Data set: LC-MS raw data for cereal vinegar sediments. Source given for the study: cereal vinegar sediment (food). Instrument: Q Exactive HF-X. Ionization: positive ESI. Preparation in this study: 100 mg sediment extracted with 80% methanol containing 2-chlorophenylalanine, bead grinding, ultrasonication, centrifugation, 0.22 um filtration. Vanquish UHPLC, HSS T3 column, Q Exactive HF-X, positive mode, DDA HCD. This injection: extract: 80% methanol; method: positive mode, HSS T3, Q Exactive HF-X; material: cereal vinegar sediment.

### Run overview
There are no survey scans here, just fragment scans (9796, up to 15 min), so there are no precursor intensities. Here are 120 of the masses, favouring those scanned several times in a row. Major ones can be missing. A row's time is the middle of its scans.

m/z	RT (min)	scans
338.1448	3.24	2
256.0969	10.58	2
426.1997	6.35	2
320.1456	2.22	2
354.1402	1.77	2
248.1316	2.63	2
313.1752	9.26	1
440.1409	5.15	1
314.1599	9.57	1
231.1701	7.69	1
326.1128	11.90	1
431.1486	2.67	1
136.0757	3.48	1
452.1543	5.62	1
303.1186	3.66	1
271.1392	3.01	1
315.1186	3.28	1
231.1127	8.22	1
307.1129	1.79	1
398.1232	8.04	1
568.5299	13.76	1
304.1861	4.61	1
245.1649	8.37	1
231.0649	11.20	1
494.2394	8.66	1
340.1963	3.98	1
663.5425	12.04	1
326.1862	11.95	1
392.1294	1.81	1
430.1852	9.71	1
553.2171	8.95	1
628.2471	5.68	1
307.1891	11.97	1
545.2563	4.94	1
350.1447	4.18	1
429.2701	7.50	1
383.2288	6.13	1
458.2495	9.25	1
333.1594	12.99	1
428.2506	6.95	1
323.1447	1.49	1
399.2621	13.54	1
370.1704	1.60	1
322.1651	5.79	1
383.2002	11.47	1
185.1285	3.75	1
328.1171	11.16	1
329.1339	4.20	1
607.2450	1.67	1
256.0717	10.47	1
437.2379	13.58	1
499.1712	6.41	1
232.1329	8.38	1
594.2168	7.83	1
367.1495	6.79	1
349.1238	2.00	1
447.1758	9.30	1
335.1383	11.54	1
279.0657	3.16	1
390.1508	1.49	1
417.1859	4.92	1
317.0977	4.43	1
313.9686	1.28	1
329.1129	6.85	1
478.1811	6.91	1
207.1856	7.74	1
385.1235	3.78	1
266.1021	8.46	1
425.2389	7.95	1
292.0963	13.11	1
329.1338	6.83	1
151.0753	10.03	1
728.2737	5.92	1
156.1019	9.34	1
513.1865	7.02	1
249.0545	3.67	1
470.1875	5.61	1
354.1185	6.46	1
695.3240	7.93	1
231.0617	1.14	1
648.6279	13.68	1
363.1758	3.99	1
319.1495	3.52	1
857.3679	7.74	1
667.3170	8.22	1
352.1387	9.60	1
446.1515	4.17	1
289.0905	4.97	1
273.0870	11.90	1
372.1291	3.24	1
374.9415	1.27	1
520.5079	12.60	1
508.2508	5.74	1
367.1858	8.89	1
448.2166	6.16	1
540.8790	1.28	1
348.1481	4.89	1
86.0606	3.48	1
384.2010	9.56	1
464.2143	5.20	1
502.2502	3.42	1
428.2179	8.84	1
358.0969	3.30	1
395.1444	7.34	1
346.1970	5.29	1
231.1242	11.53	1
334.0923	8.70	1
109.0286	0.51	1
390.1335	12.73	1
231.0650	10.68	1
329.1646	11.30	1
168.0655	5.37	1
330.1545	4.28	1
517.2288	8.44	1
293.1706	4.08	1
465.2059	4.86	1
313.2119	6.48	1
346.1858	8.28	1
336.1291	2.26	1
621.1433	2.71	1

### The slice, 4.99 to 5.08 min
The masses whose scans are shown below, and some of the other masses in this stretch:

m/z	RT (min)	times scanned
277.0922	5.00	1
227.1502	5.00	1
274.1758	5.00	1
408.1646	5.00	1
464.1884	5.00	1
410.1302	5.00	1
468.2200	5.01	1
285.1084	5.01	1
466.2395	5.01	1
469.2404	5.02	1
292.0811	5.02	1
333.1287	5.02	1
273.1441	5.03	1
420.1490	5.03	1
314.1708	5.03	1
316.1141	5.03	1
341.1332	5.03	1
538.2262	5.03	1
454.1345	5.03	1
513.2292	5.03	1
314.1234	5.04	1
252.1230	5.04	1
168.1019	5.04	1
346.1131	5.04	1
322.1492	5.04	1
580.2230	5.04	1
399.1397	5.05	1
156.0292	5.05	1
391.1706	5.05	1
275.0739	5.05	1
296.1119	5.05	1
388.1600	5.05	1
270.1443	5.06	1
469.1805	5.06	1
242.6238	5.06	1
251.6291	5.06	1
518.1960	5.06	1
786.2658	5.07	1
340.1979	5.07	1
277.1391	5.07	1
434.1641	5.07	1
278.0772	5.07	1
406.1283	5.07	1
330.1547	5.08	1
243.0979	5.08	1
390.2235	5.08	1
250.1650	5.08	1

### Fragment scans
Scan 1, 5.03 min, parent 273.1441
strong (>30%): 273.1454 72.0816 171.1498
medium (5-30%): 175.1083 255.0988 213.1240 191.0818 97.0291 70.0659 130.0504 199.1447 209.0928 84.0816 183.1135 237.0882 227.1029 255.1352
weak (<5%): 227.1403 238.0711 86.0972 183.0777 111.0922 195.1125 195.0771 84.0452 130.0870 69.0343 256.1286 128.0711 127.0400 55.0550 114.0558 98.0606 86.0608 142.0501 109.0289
Composition C12H21N2O5+; not identified further. Estimated probability 0.99.
Peaks:
70.0659 C4H8N+
72.0816 C4H10N+
84.0452 C4H6NO+
84.0816 C5H10N+
86.0972 C5H12N+
97.0291 C5H5O2+
111.0922 C6H11N2+
130.0504 C5H8NO3+
171.1498 C9H19N2O+
175.1083 C7H15N2O3+
183.0777 C8H11N2O3+
183.1135 C9H15N2O2+
191.0818 C10H11N2O2+
195.0771 C9H11N2O3+
199.1447 C10H19N2O2+
209.0928 C10H13N2O3+
213.1240 C10H17N2O3+
227.1029 C10H15N2O4+
227.1403 C11H19N2O3+
255.1352 C12H19N2O4+
273.1454 precursor

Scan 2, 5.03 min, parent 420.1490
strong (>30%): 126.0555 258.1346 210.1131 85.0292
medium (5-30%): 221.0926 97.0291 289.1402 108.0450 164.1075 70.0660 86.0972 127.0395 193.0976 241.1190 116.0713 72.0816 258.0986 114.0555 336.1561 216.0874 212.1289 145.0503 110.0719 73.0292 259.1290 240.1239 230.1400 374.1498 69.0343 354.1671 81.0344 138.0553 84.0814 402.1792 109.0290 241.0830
Mass differences fit C6H10O5 to 258.0986. By mass alone: 164.1075 C10H14NO+, 145.0503 C6H9O4+, 138.0553 C7H8NO2+, 127.0395 C6H7O3+, 126.0555 C6H8NO2+, 116.0713 C5H10NO2+, 114.0555 C5H8NO2+, 110.0719 C5H8N3+, 109.0290 C6H5O2+, 108.0450 C6H6NO+, 97.0291 C5H5O2+, 86.0972 C5H12N+, 85.0292 C4H5O2+, 84.0814 C5H10N+, 81.0344 C5H5O+, 73.0292 C3H5O2+, 72.0816 C4H10N+, 70.0660 C4H8N+, 69.0343 C4H5O+.

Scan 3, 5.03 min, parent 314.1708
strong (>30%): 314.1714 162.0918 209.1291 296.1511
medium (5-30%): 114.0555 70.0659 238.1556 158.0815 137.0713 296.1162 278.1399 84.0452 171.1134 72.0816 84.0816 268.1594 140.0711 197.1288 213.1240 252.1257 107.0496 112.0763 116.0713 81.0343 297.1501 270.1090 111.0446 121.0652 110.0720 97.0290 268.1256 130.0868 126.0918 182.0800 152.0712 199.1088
C14H24N3O5+; most likely C14H23N3O5 as [M+H]+. No structure assigned. Estimated probability 0.88.
Peaks:
70.0659 C4H8N+
72.0816 C4H10N+
81.0343 C5H5O+
84.0452 C4H6NO+
84.0816 C5H10N+
97.0290 C5H5O2+
107.0496 C7H7O+
110.0720 C5H8N3+
111.0446 C6H7O2+
112.0763 C6H10NO+
114.0555 C5H8NO2+
116.0713 C5H10NO2+
121.0652 C8H9O+
126.0918 C7H12NO+
130.0868 C6H12NO2+
137.0713 C7H9N2O+
140.0711 C7H10NO2+
152.0712 C8H10NO2+
158.0815 C7H12NO3+
162.0918 C10H12NO+
171.1134 C8H15N2O2+
197.1288 C10H17N2O2+
199.1088 C9H15N2O3+
209.1291 C11H17N2O2+
213.1240 C10H17N2O3+
238.1556 C12H20N3O2+
270.1090 C11H16N3O5+
314.1714 precursor

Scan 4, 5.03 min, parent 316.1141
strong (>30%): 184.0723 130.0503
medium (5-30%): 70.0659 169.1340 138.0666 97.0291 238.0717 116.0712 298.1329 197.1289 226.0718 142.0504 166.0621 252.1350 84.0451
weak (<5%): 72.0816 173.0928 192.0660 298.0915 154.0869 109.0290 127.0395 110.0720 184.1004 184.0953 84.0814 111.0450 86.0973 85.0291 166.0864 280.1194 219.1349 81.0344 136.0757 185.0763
Ranked ion formulas (unconfirmed): C12H18N3O7+, score 0.76. Top candidate: [M+H]+ of C12H17N3O7. Assuming C12H18N3O7+: assigned product ions: 238.0717 C11H12NO5+, 226.0718 C10H12NO5+, 197.1289 C10H17N2O2+, 192.0660 C10H10NO3+, 173.0928 C7H13N2O3+, 169.1340 C9H17N2O+, 166.0621 C7H8N3O2+, 142.0504 C6H8NO3+, 138.0666 C6H8N3O+, 130.0503 C5H8NO3+, 116.0712 C5H10NO2+, 97.0291 C5H5O2+, 84.0451 C4H6NO+, 72.0816 C4H10N+, 70.0659 C4H8N+. Mass differences fit C5H8O4 to 184.0723.

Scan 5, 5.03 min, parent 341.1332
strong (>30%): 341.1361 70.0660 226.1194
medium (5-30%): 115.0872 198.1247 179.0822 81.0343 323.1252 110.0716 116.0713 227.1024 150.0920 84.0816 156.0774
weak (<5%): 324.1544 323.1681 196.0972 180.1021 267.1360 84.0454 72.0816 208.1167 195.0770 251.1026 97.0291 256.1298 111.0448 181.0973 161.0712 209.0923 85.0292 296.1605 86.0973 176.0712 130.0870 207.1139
Mass differences fit H2O to 323.1252, C6H10O5 to 179.0822. By mass alone: 156.0774 C6H10N3O2+, 150.0920 C9H12NO+, 116.0713 C5H10NO2+, 115.0872 C5H11N2O+, 111.0448 C6H7O2+, 110.0716 C5H8N3+, 97.0291 C5H5O2+, 86.0973 C5H12N+, 85.0292 C4H5O2+, 84.0816 C5H10N+, 84.0454 C4H6NO+, 81.0343 C5H5O+, 72.0816 C4H10N+, 70.0660 C4H8N+.

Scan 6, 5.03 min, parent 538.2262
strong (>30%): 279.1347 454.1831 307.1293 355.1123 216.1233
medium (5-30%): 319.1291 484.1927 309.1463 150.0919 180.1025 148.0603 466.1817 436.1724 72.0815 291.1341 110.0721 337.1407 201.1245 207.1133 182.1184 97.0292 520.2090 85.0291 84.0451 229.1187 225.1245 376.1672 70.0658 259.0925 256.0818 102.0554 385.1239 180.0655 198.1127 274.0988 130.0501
By mass alone: 150.0919 C9H12NO+, 130.0501 C5H8NO3+, 110.0721 C5H8N3+, 102.0554 C4H8NO2+, 97.0292 C5H5O2+, 85.0291 C4H5O2+, 84.0451 C4H6NO+, 72.0815 C4H10N+, 70.0658 C4H8N+.

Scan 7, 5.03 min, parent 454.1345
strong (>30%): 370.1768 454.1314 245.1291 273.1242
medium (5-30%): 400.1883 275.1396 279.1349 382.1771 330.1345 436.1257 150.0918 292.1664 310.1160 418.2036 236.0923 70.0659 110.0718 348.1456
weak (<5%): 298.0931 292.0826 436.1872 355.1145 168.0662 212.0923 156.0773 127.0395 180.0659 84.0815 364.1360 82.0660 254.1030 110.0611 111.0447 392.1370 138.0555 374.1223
By mass alone: 150.0918 C9H12NO+, 110.0718 C5H8N3+, 70.0659 C4H8N+.

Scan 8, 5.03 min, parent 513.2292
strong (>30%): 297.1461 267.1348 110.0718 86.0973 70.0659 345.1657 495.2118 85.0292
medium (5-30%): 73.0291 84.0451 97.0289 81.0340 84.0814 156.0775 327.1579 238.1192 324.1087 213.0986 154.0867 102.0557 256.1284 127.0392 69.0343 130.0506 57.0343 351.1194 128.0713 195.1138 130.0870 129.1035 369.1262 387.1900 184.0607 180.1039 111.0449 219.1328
By mass alone: 156.0775 C6H10N3O2+, 154.0867 C8H12NO2+, 130.0870 C6H12NO2+, 130.0506 C5H8NO3+, 128.0713 C6H10NO2+, 127.0392 C6H7O3+, 111.0449 C6H7O2+, 110.0718 C5H8N3+, 102.0557 C4H8NO2+, 97.0289 C5H5O2+, 86.0973 C5H12N+, 85.0292 C4H5O2+, 84.0814 C5H10N+, 84.0451 C4H6NO+, 81.0340 C5H5O+, 73.0291 C3H5O2+, 70.0659 C4H8N+, 69.0343 C4H5O+, 57.0343 C3H5O+.

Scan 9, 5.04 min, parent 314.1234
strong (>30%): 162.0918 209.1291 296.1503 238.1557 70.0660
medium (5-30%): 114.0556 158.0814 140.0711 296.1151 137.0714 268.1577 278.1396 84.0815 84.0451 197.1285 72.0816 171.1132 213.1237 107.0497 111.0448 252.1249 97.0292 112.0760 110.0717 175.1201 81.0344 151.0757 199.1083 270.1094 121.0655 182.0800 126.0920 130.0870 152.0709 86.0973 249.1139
Mass differences fit H2O to 296.1151. By mass alone: 152.0709 C8H10NO2+, 140.0711 C7H10NO2+, 137.0714 C7H9N2O+, 130.0870 C6H12NO2+, 126.0920 C7H12NO+, 121.0655 C8H9O+, 114.0556 C5H8NO2+, 112.0760 C6H10NO+, 111.0448 C6H7O2+, 110.0717 C5H8N3+, 107.0497 C7H7O+, 97.0292 C5H5O2+, 86.0973 C5H12N+, 84.0815 C5H10N+, 84.0451 C4H6NO+, 81.0344 C5H5O+, 72.0816 C4H10N+, 70.0660 C4H8N+.

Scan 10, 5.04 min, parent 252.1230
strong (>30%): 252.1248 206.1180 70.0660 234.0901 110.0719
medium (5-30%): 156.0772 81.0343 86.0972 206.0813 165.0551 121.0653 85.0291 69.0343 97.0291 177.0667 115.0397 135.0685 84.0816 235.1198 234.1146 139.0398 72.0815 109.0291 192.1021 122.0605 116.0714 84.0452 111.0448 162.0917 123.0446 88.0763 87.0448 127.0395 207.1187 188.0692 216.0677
Composition C13H18NO4+; not identified further. Estimated probability 1.00.
Peaks:
69.0343 C4H5O+
70.0660 C4H8N+
72.0815 C4H10N+
81.0343 C5H5O+
84.0452 C4H6NO+
84.0816 C5H10N+
85.0291 C4H5O2+
86.0972 C5H12N+
87.0448 C4H7O2+
88.0763 C4H10NO+
97.0291 C5H5O2+
109.0291 C6H5O2+
111.0448 C6H7O2+
115.0397 C5H7O3+
116.0714 C5H10NO2+
121.0653 C8H9O+
122.0605 C7H8NO+
123.0446 C7H7O2+
127.0395 C6H7O3+
135.0685 C8H9NO+•
139.0398 C7H7O3+
162.0917 C10H12NO+
165.0551 C9H9O3+
192.1021 C11H14NO2+
206.0813 C11H12NO3+
206.1180 C12H16NO2+
234.0901 C13H14O4+•
252.1248 precursor

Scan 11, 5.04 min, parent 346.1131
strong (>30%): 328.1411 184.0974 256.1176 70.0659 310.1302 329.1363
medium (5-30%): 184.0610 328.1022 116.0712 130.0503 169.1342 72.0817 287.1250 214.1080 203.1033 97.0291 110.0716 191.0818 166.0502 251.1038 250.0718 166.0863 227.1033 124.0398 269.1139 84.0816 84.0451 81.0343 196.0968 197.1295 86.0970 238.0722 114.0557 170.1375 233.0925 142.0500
Tentative composition C14H20NO9+.

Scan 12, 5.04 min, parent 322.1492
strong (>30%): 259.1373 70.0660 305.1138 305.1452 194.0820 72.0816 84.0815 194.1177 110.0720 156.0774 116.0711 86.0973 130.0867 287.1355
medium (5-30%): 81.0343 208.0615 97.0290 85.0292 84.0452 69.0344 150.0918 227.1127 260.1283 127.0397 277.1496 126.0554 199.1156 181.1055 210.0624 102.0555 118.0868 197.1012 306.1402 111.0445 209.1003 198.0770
C13H24NO8+; most likely C13H23NO8 as [M+H]+. No structure assigned. A better scan would help confirm this. Estimated probability 0.74.
Peaks:
69.0344 C4H5O+
70.0660 C4H8N+
72.0816 C4H10N+
81.0343 C5H5O+
84.0452 C4H6NO+
84.0815 C5H10N+
85.0292 C4H5O2+
86.0973 C5H12N+
97.0290 C5H5O2+
102.0555 C4H8NO2+
111.0445 C6H7O2+
116.0711 C5H10NO2+
118.0868 C5H12NO2+
126.0554 C6H8NO2+
127.0397 C6H7O3+
130.0867 C6H12NO2+
150.0918 C9H12NO+
194.0820 C10H12NO3+
194.1177 C11H16NO2+
208.0615 C10H10NO4+
210.0624 C6H12NO7+
227.1127 C8H19O7+

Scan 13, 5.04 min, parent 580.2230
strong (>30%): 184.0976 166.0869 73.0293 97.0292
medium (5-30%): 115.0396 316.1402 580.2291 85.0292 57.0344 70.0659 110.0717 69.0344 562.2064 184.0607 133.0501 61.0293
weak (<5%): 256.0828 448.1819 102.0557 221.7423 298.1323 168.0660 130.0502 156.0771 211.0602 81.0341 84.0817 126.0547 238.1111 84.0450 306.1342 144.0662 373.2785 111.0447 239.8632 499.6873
Tentative composition C24H38NO15+. Estimated probability 0.51.
Peaks:
57.0344 C3H5O+
61.0293 C2H5O2+
69.0344 C4H5O+
70.0659 C4H8N+
73.0293 C3H5O2+
85.0292 C4H5O2+
97.0292 C5H5O2+
102.0557 C4H8NO2+
115.0396 C5H7O3+
133.0501 C5H9O4+
166.0869 C9H12NO2+
184.0607 C8H10NO4+
184.0976 C9H14NO3+
256.0828 C11H14NO6+
316.1402 C14H22NO7+
448.1819 C19H30NO11+
580.2291 precursor

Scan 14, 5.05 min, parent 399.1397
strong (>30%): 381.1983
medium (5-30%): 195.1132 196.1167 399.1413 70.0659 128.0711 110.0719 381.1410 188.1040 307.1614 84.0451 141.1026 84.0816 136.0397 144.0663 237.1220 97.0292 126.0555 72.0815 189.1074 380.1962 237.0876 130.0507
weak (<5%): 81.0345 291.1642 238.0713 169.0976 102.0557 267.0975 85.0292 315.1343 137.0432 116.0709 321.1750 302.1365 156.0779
By mass alone: 144.0663 C6H10NO3+, 141.1026 C7H13N2O+, 130.0507 C5H8NO3+, 128.0711 C6H10NO2+, 126.0555 C6H8NO2+, 110.0719 C5H8N3+, 97.0292 C5H5O2+, 84.0816 C5H10N+, 84.0451 C4H6NO+, 72.0815 C4H10N+, 70.0659 C4H8N+.

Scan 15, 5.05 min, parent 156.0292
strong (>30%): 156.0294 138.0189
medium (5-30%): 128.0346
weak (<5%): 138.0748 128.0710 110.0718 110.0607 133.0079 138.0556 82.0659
C6H6NO4+; most likely C6H5NO4 as [M+H]+. No structure assigned. Estimated probability 0.87.
Peaks:
128.0346 C5H6NO3+
138.0189 C6H4NO3+
156.0294 precursor

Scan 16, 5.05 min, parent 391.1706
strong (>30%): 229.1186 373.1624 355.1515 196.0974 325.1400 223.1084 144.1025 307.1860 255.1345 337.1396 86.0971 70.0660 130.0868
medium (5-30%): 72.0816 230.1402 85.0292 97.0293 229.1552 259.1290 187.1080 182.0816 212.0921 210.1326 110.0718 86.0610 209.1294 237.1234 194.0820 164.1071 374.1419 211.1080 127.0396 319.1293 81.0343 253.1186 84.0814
C16H27N2O9+; most likely C16H26N2O9 as [M+H]+. No structure assigned. Estimated probability 0.83.
Peaks:
70.0660 C4H8N+
72.0816 C4H10N+
81.0343 C5H5O+
84.0814 C5H10N+
85.0292 C4H5O2+
86.0610 C4H8NO+
86.0971 C5H12N+
97.0293 C5H5O2+
127.0396 C6H7O3+
130.0868 C6H12NO2+
144.1025 C7H14NO2+
164.1071 C10H14NO+
182.0816 C9H12NO3+
187.1080 C8H15N2O3+
194.0820 C10H12NO3+
196.0974 C10H14NO3+
209.1294 C11H17N2O2+
211.1080 C10H15N2O3+
212.0921 C10H14NO4+
223.1084 C11H15N2O3+
229.1186 C10H17N2O4+
229.1552 C11H21N2O3+
230.1402 C11H20NO4+
237.1234 C12H17N2O3+
253.1186 C12H17N2O4+
255.1345 C12H19N2O4+
259.1290 C11H19N2O5+
319.1293 C16H19N2O5+
325.1400 C15H21N2O6+
355.1515 C16H23N2O7+
373.1624 C16H25N2O8+

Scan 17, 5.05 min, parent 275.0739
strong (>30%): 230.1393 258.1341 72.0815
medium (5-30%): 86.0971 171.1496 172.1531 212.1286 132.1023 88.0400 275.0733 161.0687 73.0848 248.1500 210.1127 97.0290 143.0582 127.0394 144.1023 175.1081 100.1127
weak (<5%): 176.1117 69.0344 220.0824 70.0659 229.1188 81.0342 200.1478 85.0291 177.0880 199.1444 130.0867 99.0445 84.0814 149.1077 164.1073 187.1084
By mass alone: 97.0290 C5H5O2+, 88.0400 C3H6NO2+, 72.0815 C4H10N+.

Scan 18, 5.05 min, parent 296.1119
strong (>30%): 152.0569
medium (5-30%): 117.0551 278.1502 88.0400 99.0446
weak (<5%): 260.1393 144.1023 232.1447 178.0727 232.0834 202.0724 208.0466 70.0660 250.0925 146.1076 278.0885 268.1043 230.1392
By mass alone: 117.0551 C5H9O3+, 99.0446 C5H7O2+, 88.0400 C3H6NO2+.

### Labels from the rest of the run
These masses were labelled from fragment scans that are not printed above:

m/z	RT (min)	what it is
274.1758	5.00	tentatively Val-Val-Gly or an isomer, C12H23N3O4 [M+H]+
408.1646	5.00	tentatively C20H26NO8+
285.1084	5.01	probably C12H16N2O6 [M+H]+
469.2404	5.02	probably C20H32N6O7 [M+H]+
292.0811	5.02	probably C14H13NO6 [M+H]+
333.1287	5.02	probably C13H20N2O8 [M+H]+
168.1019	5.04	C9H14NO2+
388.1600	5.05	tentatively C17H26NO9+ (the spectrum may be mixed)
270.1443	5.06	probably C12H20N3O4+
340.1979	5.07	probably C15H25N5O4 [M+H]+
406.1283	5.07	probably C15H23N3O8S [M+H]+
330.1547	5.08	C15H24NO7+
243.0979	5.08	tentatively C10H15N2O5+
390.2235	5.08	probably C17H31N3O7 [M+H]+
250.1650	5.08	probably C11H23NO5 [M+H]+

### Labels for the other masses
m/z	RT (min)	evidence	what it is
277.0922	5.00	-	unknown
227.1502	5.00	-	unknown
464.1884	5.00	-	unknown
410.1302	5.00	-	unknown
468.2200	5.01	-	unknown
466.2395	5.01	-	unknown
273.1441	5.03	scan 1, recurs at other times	C12H21N2O5+ (perhaps background, or a peak's tail)
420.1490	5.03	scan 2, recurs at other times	unknown (perhaps background, or a peak's tail)
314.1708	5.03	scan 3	probably C14H23N3O5 [M+H]+
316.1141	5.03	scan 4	unknown
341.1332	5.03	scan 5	unknown
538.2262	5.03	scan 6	unknown
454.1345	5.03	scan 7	unknown
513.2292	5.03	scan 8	unknown
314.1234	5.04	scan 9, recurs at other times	unknown (perhaps background, or a peak's tail)
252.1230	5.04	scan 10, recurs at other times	C13H18NO4+ (perhaps background, or a peak's tail)
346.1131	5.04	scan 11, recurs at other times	tentatively C14H20NO9+ (perhaps background, or a peak's tail)
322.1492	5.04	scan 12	probably C13H23NO8 [M+H]+
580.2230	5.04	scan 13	tentatively C24H38NO15+
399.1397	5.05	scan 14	unknown
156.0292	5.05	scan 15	probably C6H5NO4 [M+H]+
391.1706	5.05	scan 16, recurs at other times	probably C16H26N2O9 [M+H]+ (perhaps background, or a peak's tail)
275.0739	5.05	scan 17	unknown
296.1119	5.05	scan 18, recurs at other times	unknown (perhaps background, or a peak's tail)
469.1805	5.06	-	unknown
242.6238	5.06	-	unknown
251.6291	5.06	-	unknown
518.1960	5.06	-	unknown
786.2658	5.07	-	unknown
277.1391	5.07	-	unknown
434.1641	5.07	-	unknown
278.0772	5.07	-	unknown